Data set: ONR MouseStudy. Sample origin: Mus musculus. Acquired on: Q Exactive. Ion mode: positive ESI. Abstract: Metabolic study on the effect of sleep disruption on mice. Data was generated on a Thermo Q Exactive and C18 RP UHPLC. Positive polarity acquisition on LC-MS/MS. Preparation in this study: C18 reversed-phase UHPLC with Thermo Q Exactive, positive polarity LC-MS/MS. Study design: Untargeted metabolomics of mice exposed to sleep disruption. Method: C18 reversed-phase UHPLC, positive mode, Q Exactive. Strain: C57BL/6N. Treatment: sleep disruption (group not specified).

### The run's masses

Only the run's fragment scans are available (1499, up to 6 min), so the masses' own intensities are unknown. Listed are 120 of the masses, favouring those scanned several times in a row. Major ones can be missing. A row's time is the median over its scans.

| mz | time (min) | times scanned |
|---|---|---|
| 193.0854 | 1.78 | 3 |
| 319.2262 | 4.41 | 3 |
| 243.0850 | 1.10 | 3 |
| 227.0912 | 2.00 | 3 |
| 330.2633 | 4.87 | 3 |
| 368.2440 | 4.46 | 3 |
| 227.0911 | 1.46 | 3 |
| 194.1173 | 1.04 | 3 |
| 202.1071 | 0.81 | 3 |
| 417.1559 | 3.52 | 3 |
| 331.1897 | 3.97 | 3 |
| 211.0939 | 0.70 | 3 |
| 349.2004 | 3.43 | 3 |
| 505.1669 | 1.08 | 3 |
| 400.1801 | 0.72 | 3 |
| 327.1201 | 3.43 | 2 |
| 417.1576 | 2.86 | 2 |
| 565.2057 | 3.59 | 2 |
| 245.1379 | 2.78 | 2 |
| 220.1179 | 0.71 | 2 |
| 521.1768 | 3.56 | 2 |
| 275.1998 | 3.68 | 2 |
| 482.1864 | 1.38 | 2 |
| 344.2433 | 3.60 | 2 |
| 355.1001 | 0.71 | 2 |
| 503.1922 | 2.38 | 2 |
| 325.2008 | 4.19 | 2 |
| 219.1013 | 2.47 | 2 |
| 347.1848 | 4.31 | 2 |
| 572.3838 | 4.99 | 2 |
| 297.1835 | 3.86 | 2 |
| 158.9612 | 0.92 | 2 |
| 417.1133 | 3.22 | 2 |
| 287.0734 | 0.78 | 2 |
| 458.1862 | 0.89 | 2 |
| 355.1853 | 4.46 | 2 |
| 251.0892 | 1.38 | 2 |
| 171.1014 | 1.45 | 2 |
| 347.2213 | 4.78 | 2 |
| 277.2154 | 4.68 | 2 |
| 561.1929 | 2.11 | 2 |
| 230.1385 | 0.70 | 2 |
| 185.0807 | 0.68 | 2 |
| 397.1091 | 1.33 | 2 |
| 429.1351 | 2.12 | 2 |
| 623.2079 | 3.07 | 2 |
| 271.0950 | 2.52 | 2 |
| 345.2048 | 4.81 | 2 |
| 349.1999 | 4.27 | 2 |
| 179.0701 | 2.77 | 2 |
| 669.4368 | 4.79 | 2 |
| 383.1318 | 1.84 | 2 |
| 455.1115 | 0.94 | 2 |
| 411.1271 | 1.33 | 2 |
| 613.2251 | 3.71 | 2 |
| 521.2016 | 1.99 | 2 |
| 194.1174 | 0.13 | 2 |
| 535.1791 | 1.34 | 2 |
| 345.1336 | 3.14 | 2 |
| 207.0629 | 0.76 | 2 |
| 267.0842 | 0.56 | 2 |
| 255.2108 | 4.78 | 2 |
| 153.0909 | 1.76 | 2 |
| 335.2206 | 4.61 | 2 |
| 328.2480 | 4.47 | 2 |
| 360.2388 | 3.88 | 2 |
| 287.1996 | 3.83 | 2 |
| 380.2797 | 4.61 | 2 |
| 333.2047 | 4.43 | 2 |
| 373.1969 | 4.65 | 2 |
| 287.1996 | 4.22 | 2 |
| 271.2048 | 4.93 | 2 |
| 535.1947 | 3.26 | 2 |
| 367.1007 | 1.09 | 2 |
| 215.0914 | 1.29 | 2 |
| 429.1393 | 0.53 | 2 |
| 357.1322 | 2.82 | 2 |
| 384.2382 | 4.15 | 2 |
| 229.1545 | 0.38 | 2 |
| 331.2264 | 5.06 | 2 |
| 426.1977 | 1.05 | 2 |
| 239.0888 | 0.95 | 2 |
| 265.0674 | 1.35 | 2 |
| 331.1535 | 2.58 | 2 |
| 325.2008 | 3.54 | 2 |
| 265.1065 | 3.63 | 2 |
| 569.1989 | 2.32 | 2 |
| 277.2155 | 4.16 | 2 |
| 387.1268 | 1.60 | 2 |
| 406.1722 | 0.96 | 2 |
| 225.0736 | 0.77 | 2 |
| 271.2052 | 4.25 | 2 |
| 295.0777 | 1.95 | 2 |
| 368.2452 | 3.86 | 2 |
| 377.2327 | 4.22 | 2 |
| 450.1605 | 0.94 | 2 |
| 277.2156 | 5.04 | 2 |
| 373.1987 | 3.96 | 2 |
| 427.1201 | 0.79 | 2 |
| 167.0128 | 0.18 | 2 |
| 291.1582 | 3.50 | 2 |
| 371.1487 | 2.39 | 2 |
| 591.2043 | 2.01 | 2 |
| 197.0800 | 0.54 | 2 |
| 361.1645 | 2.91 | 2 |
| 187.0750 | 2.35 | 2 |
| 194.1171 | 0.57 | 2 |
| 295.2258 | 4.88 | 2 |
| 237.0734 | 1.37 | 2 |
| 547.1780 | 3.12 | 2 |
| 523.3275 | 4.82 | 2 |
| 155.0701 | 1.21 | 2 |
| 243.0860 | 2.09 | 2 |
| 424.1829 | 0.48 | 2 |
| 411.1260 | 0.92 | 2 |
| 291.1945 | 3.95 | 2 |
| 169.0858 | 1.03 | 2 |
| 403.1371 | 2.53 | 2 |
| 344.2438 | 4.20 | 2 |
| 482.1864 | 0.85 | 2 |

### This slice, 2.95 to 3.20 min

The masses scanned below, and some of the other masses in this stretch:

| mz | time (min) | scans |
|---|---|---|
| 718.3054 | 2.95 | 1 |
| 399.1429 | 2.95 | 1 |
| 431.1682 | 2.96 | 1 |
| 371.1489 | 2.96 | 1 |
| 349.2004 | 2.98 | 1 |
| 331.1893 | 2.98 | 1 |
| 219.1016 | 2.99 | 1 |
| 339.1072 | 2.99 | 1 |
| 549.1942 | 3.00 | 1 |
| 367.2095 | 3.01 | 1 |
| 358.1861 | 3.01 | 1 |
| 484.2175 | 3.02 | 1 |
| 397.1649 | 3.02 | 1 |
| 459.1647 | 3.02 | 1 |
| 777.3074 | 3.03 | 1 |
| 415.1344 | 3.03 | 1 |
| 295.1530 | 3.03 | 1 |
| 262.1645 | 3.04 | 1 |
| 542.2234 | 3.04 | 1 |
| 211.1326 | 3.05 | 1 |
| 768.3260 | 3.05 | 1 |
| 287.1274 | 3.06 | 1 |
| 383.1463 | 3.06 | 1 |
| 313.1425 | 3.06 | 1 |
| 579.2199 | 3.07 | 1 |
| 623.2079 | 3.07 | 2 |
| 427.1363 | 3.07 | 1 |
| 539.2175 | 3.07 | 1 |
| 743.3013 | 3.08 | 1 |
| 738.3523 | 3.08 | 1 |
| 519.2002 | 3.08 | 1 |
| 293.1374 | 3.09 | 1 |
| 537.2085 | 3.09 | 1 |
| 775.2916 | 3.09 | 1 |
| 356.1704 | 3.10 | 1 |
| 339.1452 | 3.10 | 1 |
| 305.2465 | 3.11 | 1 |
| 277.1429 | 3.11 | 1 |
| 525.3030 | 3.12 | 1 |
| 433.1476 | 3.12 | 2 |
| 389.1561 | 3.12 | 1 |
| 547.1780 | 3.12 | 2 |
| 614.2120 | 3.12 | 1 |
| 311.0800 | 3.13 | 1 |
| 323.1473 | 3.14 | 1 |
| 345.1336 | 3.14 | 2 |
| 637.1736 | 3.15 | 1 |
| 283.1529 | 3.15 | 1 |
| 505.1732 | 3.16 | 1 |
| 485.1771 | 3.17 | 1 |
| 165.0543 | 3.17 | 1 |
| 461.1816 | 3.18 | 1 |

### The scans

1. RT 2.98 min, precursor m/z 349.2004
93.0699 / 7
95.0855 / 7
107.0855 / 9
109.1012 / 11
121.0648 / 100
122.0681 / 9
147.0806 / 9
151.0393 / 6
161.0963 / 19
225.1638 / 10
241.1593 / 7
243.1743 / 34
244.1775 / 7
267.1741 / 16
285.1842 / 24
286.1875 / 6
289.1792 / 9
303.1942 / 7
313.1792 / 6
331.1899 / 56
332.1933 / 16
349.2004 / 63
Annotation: The ion is C20H29O5+.
Fragment ions: 93.0699: C7H9+; 95.0855: C7H11+; 107.0855: C8H11+; 109.1012: C8H13+; 147.0806: C10H11O+; 151.0393: C8H7O3+; 161.0963: C11H13O+; 225.1638: C17H21+; 241.1593: C17H21O+; 243.1743: C17H23O+; 267.1741: C19H23O+; 285.1842: C19H25O2+ (CH2O2 + H2O lost); 289.1792: C18H25O3+ (C2H4O2 lost); 303.1942: C19H27O3+ (CH2O2 lost); 313.1792: C20H25O3+ (2 H2O lost); 331.1899: C20H27O4+ (H2O lost); 349.2004: C20H29O5+ (precursor)

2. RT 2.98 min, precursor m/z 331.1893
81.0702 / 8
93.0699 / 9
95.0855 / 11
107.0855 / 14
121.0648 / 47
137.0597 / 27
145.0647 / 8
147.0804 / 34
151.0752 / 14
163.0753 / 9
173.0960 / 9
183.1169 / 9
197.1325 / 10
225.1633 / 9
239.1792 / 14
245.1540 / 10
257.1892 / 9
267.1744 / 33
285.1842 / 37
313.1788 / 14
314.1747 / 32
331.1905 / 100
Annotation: The ion is C20H27O4+.
Fragment ions: 81.0702: C6H9+; 93.0699: C7H9+; 95.0855: C7H11+; 107.0855: C8H11+; 145.0647: C10H9O+; 147.0804: C10H11O+; 151.0752: C9H11O2+; 163.0753: C10H11O2+; 173.0960: C12H13O+; 183.1169: C14H15+; 197.1325: C15H17+; 225.1633: C17H21+; 239.1792: C18H23+ (C2H4O4 lost); 245.1540: C16H21O2+ (C4H6O2 lost); 257.1892: C18H25O+ (C2H2O3 lost); 267.1744: C19H23O+ (CH2O2 + H2O lost); 285.1842: C19H25O2+ (CH2O2 lost); 313.1788: C20H25O3+ (H2O lost); 331.1905: C20H27O4+ (precursor)

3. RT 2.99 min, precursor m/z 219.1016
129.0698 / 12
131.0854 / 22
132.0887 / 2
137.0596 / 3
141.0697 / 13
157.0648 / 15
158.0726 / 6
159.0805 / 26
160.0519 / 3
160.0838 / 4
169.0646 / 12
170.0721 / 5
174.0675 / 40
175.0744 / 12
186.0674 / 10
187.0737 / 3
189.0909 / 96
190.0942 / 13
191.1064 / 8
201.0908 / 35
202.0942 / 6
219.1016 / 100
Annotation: The ion is C13H15O3+.
Fragment ions: 129.0698: C10H9+ (C3H6O3 lost); 131.0854: C10H11+ (C3H4O3 lost); 141.0697: C11H9+ (C2H6O3 lost); 157.0648: C11H9O+ (C2H6O2 lost); 159.0805: C11H11O+ (C2H4O2 lost); 169.0646: C12H9O+; 174.0675: C11H10O2+•; 175.0744: C11H11O2+ (C2H4O lost); 186.0674: C12H10O2+•; 189.0909: C12H13O2+ (CH2O lost); 191.1064: C12H15O2+ (CO lost); 201.0908: C13H13O2+ (H2O lost); 219.1016: C13H15O3+ (precursor)

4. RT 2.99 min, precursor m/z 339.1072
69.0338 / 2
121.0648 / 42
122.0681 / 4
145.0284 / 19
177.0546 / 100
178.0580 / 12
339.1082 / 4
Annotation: The ion is C16H19O8+.
Fragment ions: 145.0284: C9H5O2+; 177.0546: C10H9O3+; 339.1082: C16H19O8+ (precursor)

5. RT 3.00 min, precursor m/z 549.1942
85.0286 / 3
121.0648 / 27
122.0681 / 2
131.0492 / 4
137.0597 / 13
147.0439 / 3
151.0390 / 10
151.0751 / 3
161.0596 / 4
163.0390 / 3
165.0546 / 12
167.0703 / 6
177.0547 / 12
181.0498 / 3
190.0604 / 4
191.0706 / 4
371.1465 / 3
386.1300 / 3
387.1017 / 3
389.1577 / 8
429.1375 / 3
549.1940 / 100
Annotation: Tentative composition C27H33O12+.
Fragment ions: 85.0286: C4H5O2+; 131.0492: C9H7O+; 147.0439: C9H7O2+; 151.0390: C8H7O3+; 151.0751: C9H11O2+; 161.0596: C10H9O2+; 163.0390: C9H7O3+; 165.0546: C9H9O3+; 167.0703: C9H11O3+; 177.0547: C10H9O3+; 181.0498: C9H9O4+; 191.0706: C11H11O3+; 389.1577: C21H25O7+; 429.1375: C19H25O11+; 549.1940: C27H33O12+ (precursor)

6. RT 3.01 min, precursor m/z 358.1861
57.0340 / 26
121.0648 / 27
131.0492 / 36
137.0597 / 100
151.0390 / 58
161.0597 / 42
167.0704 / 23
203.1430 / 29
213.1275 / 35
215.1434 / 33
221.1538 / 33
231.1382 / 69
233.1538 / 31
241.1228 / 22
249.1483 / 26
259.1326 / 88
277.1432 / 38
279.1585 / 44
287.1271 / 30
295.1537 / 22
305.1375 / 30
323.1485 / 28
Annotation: Ion C17H28NO7+, likely [M+NH4]+ of C17H24O7; structure open.
Fragment ions: 57.0340: C3H5O+; 131.0492: C9H7O+; 151.0390: C8H7O3+; 161.0597: C10H9O2+; 167.0704: C9H11O3+; 203.1430: C14H19O+; 213.1275: C15H17O+; 215.1434: C15H19O+; 221.1538: C14H21O2+; 231.1382: C15H19O2+; 233.1538: C15H21O2+; 241.1228: C16H17O2+; 249.1483: C15H21O3+; 259.1326: C16H19O3+; 277.1432: C16H21O4+; 279.1585: C16H23O4+ (CH5NO3 lost); 287.1271: C17H19O4+; 295.1537: C16H23O5+ (CH5NO2 lost); 305.1375: C17H21O5+ (2 H2O + NH3 lost); 323.1485: C17H23O6+ (H2O + NH3 lost)

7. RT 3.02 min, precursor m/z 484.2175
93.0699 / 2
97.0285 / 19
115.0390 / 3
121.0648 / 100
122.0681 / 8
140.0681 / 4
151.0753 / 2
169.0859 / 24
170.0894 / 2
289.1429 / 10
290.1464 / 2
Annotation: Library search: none. Formula: undetermined. By mass alone: 97.0285 C5H5O2+.

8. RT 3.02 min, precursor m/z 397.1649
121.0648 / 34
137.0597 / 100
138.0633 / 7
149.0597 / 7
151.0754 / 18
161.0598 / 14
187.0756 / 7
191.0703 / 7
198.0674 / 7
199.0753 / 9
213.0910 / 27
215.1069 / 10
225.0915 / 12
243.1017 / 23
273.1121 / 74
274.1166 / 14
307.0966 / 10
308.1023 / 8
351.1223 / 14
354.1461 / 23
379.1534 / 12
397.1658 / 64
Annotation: The ion is C23H25O6+.
Fragment ions: 149.0597: C9H9O2+; 151.0754: C9H11O2+; 161.0598: C10H9O2+; 187.0756: C12H11O2+; 191.0703: C11H11O3+; 199.0753: C13H11O2+; 213.0910: C14H13O2+; 215.1069: C14H15O2+; 225.0915: C15H13O2+; 243.1017: C15H15O3+; 273.1121: C16H17O4+; 307.0966: C19H15O4+ (C4H10O2 lost); 351.1223: C21H19O5+ (C2H6O lost); 354.1461: C21H22O5+•; 379.1534: C23H23O5+ (H2O lost); 397.1658: C23H25O6+ (precursor)

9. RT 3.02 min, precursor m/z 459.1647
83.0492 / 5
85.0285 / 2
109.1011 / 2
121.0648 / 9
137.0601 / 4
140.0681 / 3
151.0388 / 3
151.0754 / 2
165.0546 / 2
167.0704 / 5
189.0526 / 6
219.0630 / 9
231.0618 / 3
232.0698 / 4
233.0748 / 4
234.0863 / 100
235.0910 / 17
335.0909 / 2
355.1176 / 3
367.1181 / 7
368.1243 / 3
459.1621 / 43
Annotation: Ion C22H28NaO9+, likely [M+Na]+ of C22H28O9; structure open.
Fragment ions: 83.0492: C5H7O+; 167.0704: C9H11O3+; 189.0526: C9H10NaO3+; 219.0630: C10H12NaO4+; 234.0863: C11H15NaO4+•; 367.1181: C21H19O6+; 459.1621: C22H28NaO9+ (precursor)
Chance of each structure for C22H28O9 [M+Na]+: COc1cc(C(=O)C(CO)Oc2c(OC)cc(CCCO)cc2OC)cc(OC)c1O (in silico): 0.17; not listed: 0.83

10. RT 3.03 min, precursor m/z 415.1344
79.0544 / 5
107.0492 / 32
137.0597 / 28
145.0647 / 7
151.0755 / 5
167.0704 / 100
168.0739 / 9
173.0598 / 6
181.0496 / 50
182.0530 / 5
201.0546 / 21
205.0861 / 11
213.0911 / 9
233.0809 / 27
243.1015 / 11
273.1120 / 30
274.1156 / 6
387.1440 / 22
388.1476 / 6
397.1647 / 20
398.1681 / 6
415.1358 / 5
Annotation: Tentative composition C29H19O3+. May be an in-source fragment.

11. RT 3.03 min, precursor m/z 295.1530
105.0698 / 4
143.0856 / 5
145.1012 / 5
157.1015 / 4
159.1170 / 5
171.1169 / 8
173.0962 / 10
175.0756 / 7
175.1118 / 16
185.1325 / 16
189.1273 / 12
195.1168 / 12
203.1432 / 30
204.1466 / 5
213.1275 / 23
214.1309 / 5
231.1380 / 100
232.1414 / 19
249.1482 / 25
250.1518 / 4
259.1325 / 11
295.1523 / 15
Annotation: Tentative composition C16H23O5+. Another ion of the same compound would help confirm this.
Fragment ions: 143.0856: C11H11+; 145.1012: C11H13+; 159.1170: C12H15+; 171.1169: C13H15+; 173.0962: C12H13O+; 175.0756: C11H11O2+; 175.1118: C12H15O+; 185.1325: C14H17+; 189.1273: C13H17O+; 195.1168: C15H15+; 203.1432: C14H19O+ (C2H4O4 lost); 213.1275: C15H17O+; 231.1380: C15H19O2+ (CH2O2 + H2O lost); 249.1482: C15H21O3+ (CH2O2 lost); 259.1325: C16H19O3+ (2 H2O lost); 295.1523: C16H23O5+ (precursor)

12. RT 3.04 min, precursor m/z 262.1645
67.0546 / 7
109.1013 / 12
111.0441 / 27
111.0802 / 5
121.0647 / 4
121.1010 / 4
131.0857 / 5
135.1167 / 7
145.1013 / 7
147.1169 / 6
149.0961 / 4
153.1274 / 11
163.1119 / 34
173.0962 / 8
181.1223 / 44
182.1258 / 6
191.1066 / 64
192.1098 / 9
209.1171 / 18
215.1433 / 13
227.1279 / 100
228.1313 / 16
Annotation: Ion C12H24NO5+, likely [M+NH4]+ of C12H20O5; structure open.
Fragment ions: 67.0546: C5H7+; 109.1013: C8H13+; 111.0441: C6H7O2+; 111.0802: C7H11O+; 121.1010: C9H13+; 131.0857: C10H11+; 135.1167: C10H15+; 145.1013: C11H13+; 147.1169: C11H15+; 149.0961: C10H13O+; 153.1274: C10H17O+; 163.1119: C11H15O+; 173.0962: C12H13O+; 181.1223: C11H17O2+; 191.1066: C12H15O2+; 209.1171: C12H17O3+ (2 H2O + NH3 lost); 227.1279: C12H19O4+ (H2O + NH3 lost)

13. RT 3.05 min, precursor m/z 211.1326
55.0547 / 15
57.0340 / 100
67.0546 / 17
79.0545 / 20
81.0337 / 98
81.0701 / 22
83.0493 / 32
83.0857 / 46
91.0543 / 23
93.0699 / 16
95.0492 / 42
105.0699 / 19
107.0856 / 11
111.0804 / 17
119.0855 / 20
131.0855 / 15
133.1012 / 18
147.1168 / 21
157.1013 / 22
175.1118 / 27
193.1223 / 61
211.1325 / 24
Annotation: The ion is C12H19O3+.
Fragment ions: 55.0547: C4H7+; 57.0340: C3H5O+; 67.0546: C5H7+; 79.0545: C6H7+; 81.0337: C5H5O+; 81.0701: C6H9+; 83.0493: C5H7O+; 83.0857: C6H11+; 91.0543: C7H7+; 93.0699: C7H9+; 95.0492: C6H7O+; 105.0699: C8H9+; 107.0856: C8H11+; 111.0804: C7H11O+; 119.0855: C9H11+ (C3H8O3 lost); 131.0855: C10H11+; 133.1012: C10H13+ (C2H6O3 lost); 147.1168: C11H15+ (CH2O2 + H2O lost); 157.1013: C12H13+ (3 H2O lost); 175.1118: C12H15O+ (2 H2O lost); 193.1223: C12H17O2+ (H2O lost); 211.1325: C12H19O3+ (precursor)

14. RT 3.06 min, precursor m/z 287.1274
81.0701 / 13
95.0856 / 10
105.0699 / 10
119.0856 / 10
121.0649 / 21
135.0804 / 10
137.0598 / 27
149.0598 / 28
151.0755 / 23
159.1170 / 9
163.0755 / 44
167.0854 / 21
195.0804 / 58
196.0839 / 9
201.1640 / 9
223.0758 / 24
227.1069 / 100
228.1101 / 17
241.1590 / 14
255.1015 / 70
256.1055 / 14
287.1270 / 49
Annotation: The ion is C17H19O4+. Class: Stilbenes.
Fragment ions: 81.0701: C6H9+; 95.0856: C7H11+; 105.0699: C8H9+; 119.0856: C9H11+; 135.0804: C9H11O+; 149.0598: C9H9O2+; 151.0755: C9H11O2+; 159.1170: C12H15+; 163.0755: C10H11O2+; 167.0854: C13H11+; 195.0804: C14H11O+ (C3H8O3 lost); 223.0758: C15H11O2+; 227.1069: C15H15O2+ (C2H4O2 lost); 255.1015: C16H15O3+ (CH4O lost); 287.1270: C17H19O4+ (precursor)

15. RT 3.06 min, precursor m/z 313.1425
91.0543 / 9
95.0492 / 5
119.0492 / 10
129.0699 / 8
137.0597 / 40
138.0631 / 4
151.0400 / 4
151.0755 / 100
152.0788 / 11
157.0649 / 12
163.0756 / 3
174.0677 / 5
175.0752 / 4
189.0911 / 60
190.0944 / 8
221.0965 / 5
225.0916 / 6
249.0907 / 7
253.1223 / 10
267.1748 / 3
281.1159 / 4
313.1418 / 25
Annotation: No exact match. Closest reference: 1-(4-hydroxy-3-methoxyphenyl)-6-methoxy-2,3-dimethyl-3,4-dihydro-1H-naphthalene-2,7-diol, COc1cc(C2c3cc(O)c(OC)cc3CC(C)C2(C)O)ccc1O ([M+H-H2O]+ 327.1591), shifted by -14.0157 (-CH2). Ion formula C19H21O4+. The scaffold is a hypothesis.
Fragment ions: 91.0543: C7H7+; 119.0492: C8H7O+; 129.0699: C10H9+; 151.0755: C9H11O2+; 157.0649: C11H9O+; 175.0752: C11H11O2+; 189.0911: C12H13O2+; 225.0916: C15H13O2+ (C4H8O2 lost); 313.1418: C19H21O4+ (precursor)

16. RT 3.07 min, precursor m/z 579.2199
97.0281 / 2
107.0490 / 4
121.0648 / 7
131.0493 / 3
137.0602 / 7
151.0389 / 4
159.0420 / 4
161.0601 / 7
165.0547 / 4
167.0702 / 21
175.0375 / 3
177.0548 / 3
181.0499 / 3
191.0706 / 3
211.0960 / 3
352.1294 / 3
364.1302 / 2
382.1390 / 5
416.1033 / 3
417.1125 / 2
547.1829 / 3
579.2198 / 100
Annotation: Ion C30H36NaO10+, likely [M+Na]+ of C30H36O10; structure open.
Fragment ions: 97.0281: C5H5O2+; 107.0490: C7H7O+; 131.0493: C9H7O+; 151.0389: C8H7O3+; 159.0420: C8H8NaO2+; 161.0601: C10H9O2+; 165.0547: C9H9O3+; 167.0702: C9H11O3+; 175.0375: C8H8NaO3+; 177.0548: C10H9O3+; 181.0499: C9H9O4+; 191.0706: C11H11O3+; 211.0960: C11H15O4+; 579.2198: C30H36NaO10+ (precursor)

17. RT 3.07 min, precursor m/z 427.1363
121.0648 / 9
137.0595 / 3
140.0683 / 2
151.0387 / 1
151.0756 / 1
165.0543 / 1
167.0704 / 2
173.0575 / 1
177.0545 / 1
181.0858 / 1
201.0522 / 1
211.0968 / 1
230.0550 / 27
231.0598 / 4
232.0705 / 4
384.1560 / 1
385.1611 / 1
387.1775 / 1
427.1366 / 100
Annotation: Ion C21H24NaO8+, likely [M+Na]+ of C21H24O8; structure open.
Fragment ions: 167.0704: C9H11O3+; 230.0550: C11H11NaO4+•; 232.0705: C11H13NaO4+•; 427.1366: C21H24NaO8+ (precursor)
Chance of each structure for C21H24O8 [M+Na]+: armaosigenin, COc1cc(C(O)C(CO)Oc2c(OC)cc(C=CC=O)cc2OC)ccc1O: 0.10; not listed: 0.90

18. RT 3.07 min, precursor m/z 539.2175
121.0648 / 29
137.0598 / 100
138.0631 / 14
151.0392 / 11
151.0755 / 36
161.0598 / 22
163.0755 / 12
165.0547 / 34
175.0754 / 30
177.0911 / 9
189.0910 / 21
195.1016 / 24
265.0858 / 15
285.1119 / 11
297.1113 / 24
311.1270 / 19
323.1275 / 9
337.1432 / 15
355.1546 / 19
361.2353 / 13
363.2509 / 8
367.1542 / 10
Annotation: Tentative composition C30H33O9+. The selected precursor is its M+2 isotope peak.

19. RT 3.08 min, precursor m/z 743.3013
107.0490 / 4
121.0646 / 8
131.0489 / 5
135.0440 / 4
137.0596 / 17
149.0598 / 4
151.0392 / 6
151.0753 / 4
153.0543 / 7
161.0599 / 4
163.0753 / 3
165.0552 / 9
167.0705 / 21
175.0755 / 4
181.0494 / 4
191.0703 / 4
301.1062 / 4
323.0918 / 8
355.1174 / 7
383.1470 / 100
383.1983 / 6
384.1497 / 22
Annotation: Ion C40H48NaO12+, likely [2M+Na]+ of C20H24O6; structure open. Another ion of the same compound would help confirm this.
Fragment ions: 107.0490: C7H7O+; 131.0489: C9H7O+; 135.0440: C8H7O2+; 149.0598: C9H9O2+; 151.0392: C8H7O3+; 151.0753: C9H11O2+; 153.0543: C8H9O3+; 161.0599: C10H9O2+; 165.0552: C9H9O3+; 167.0705: C9H11O3+; 181.0494: C9H9O4+; 191.0703: C11H11O3+; 301.1062: C17H17O5+; 323.0918: C19H15O5+; 355.1174: C20H19O6+; 383.1983: C25H28NaO2+

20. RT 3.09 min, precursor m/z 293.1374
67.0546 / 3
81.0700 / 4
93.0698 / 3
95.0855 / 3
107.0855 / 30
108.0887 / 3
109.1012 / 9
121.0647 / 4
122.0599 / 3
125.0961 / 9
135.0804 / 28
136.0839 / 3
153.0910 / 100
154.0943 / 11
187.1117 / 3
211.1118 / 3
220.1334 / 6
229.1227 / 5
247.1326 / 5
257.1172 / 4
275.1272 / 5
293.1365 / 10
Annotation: Tentative composition C16H21O5+.
Fragment ions: 81.0700: C6H9+; 107.0855: C8H11+; 109.1012: C8H13+; 125.0961: C8H13O+; 135.0804: C9H11O+; 153.0910: C9H13O2+; 229.1227: C15H17O2+ (CH2O2 + H2O lost); 247.1326: C15H19O3+ (CH2O2 lost); 275.1272: C16H19O4+ (H2O lost); 293.1365: C16H21O5+ (precursor)

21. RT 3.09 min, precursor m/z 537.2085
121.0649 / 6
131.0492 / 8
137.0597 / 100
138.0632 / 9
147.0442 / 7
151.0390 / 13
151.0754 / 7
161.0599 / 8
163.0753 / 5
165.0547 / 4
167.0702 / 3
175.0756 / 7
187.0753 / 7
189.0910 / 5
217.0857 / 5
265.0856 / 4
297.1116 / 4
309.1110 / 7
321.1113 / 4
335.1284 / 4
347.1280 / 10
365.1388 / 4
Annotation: Ion C30H33O9+, likely [M+H]+ of C30H32O9; structure open.
Fragment ions: 131.0492: C9H7O+; 147.0442: C9H7O2+; 151.0390: C8H7O3+; 151.0754: C9H11O2+; 161.0599: C10H9O2+; 163.0753: C10H11O2+; 165.0547: C9H9O3+; 175.0756: C11H11O2+; 187.0753: C12H11O2+; 189.0910: C12H13O2+; 217.0857: C13H13O3+; 265.0856: C17H13O3+; 297.1116: C18H17O4+; 309.1110: C19H17O4+; 321.1113: C20H17O4+; 335.1284: C21H19O4+; 347.1280: C22H19O4+

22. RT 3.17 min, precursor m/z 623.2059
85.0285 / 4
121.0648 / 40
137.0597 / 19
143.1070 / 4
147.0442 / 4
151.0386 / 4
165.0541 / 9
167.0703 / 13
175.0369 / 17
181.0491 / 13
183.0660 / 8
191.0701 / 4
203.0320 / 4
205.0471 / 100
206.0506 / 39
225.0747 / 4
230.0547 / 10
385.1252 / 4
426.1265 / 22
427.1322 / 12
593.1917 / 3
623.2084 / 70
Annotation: Ion C31H36NaO12+, likely [M+Na]+ of C31H36O12; structure open. A better scan would help confirm this.
Fragment ions: 151.0386: C8H7O3+; 165.0541: C9H9O3+; 167.0703: C9H11O3+; 175.0369: C8H8NaO3+; 181.0491: C9H9O4+; 183.0660: C9H11O4+; 205.0471: C9H10NaO4+; 225.0747: C11H13O5+; 385.1252: C19H22NaO7+; 426.1265: C21H23NaO8+•; 623.2084: C31H36NaO12+ (precursor)

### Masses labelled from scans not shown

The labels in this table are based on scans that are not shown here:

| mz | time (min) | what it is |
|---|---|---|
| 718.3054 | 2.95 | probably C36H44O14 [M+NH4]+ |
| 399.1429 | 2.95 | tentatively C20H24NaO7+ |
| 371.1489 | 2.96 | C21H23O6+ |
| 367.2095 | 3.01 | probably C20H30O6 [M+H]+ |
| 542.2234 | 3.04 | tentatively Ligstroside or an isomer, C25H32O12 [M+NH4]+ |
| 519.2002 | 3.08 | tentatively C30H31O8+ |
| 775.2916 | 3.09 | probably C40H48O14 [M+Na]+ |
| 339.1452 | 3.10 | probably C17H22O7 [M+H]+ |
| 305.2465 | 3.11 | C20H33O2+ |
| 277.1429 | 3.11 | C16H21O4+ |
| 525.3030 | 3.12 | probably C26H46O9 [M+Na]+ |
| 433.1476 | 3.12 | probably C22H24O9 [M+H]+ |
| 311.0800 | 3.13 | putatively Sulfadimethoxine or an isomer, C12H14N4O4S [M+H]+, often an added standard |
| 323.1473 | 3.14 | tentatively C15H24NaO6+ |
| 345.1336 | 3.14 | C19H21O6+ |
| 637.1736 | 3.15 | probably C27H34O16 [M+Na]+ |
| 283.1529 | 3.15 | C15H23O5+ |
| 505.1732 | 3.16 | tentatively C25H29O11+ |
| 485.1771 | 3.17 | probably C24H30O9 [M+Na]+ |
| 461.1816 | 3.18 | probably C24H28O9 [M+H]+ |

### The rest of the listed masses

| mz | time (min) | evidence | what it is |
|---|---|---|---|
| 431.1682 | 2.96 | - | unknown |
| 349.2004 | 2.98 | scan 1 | C20H29O5+ |
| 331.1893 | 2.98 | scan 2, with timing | probably [M+H-2H2O]+ of the molecule that gives 367.2095 (C20H30O6) |
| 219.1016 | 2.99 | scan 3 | C13H15O3+ |
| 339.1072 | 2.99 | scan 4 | C16H19O8+ |
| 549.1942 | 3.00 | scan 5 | tentatively C27H33O12+ |
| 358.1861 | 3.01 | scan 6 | probably C17H24O7 [M+NH4]+ |
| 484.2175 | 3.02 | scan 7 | unknown |
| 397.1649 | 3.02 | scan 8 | C23H25O6+ |
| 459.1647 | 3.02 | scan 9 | probably C22H28O9 [M+Na]+ |
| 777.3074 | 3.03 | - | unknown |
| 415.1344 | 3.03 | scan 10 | tentatively C29H19O3+ |
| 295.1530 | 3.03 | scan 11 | tentatively C16H23O5+ |
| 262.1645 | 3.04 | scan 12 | probably C12H20O5 [M+NH4]+ |
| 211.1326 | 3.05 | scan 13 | C12H19O3+ |
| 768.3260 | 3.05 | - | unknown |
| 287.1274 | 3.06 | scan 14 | C17H19O4+ |
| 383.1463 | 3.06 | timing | probably [M+Na]+ of the molecule that gives 743.3013 (C20H24O6) |
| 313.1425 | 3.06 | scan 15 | C19H21O4+ |
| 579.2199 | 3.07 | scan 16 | probably C30H36O10 [M+Na]+ |
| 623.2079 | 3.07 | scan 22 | probably C31H36O12 [M+Na]+ |
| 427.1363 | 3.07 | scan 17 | probably C21H24O8 [M+Na]+ |
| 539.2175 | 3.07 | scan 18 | perhaps an isotope peak of C30H33O9+ |
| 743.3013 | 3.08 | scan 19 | probably C20H24O6 [2M+Na]+ |
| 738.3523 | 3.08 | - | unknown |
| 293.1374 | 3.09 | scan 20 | tentatively C16H21O5+ |
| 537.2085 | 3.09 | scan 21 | probably C30H32O9 [M+H]+ |
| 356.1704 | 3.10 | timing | probably [M+NH4]+ of the molecule that gives 339.1452 (C17H22O7) |
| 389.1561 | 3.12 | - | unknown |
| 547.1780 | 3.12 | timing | probably [M+Na]+ of the molecule that gives 542.2234 (tentatively Ligstroside or an isomer) |
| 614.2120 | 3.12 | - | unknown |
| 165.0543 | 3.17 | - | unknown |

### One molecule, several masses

- At 3.01 min, 2 masses probably come from one molecule, C20H30O6: 367.2095 [M+H]+ and 331.1893 [M+H-2H2O]+.
- At 3.04 min, 2 masses probably come from one molecule, tentatively Ligstroside or an isomer (C25H32O12): 542.2234 [M+NH4]+ and 547.1780 [M+Na]+.
- At 3.08 min, 2 masses probably come from one molecule, C20H24O6: 743.3013 [2M+Na]+ and 383.1463 [M+Na]+.
- At 3.10 min, 2 masses probably come from one molecule, C17H22O7: 339.1452 [M+H]+ and 356.1704 [M+NH4]+.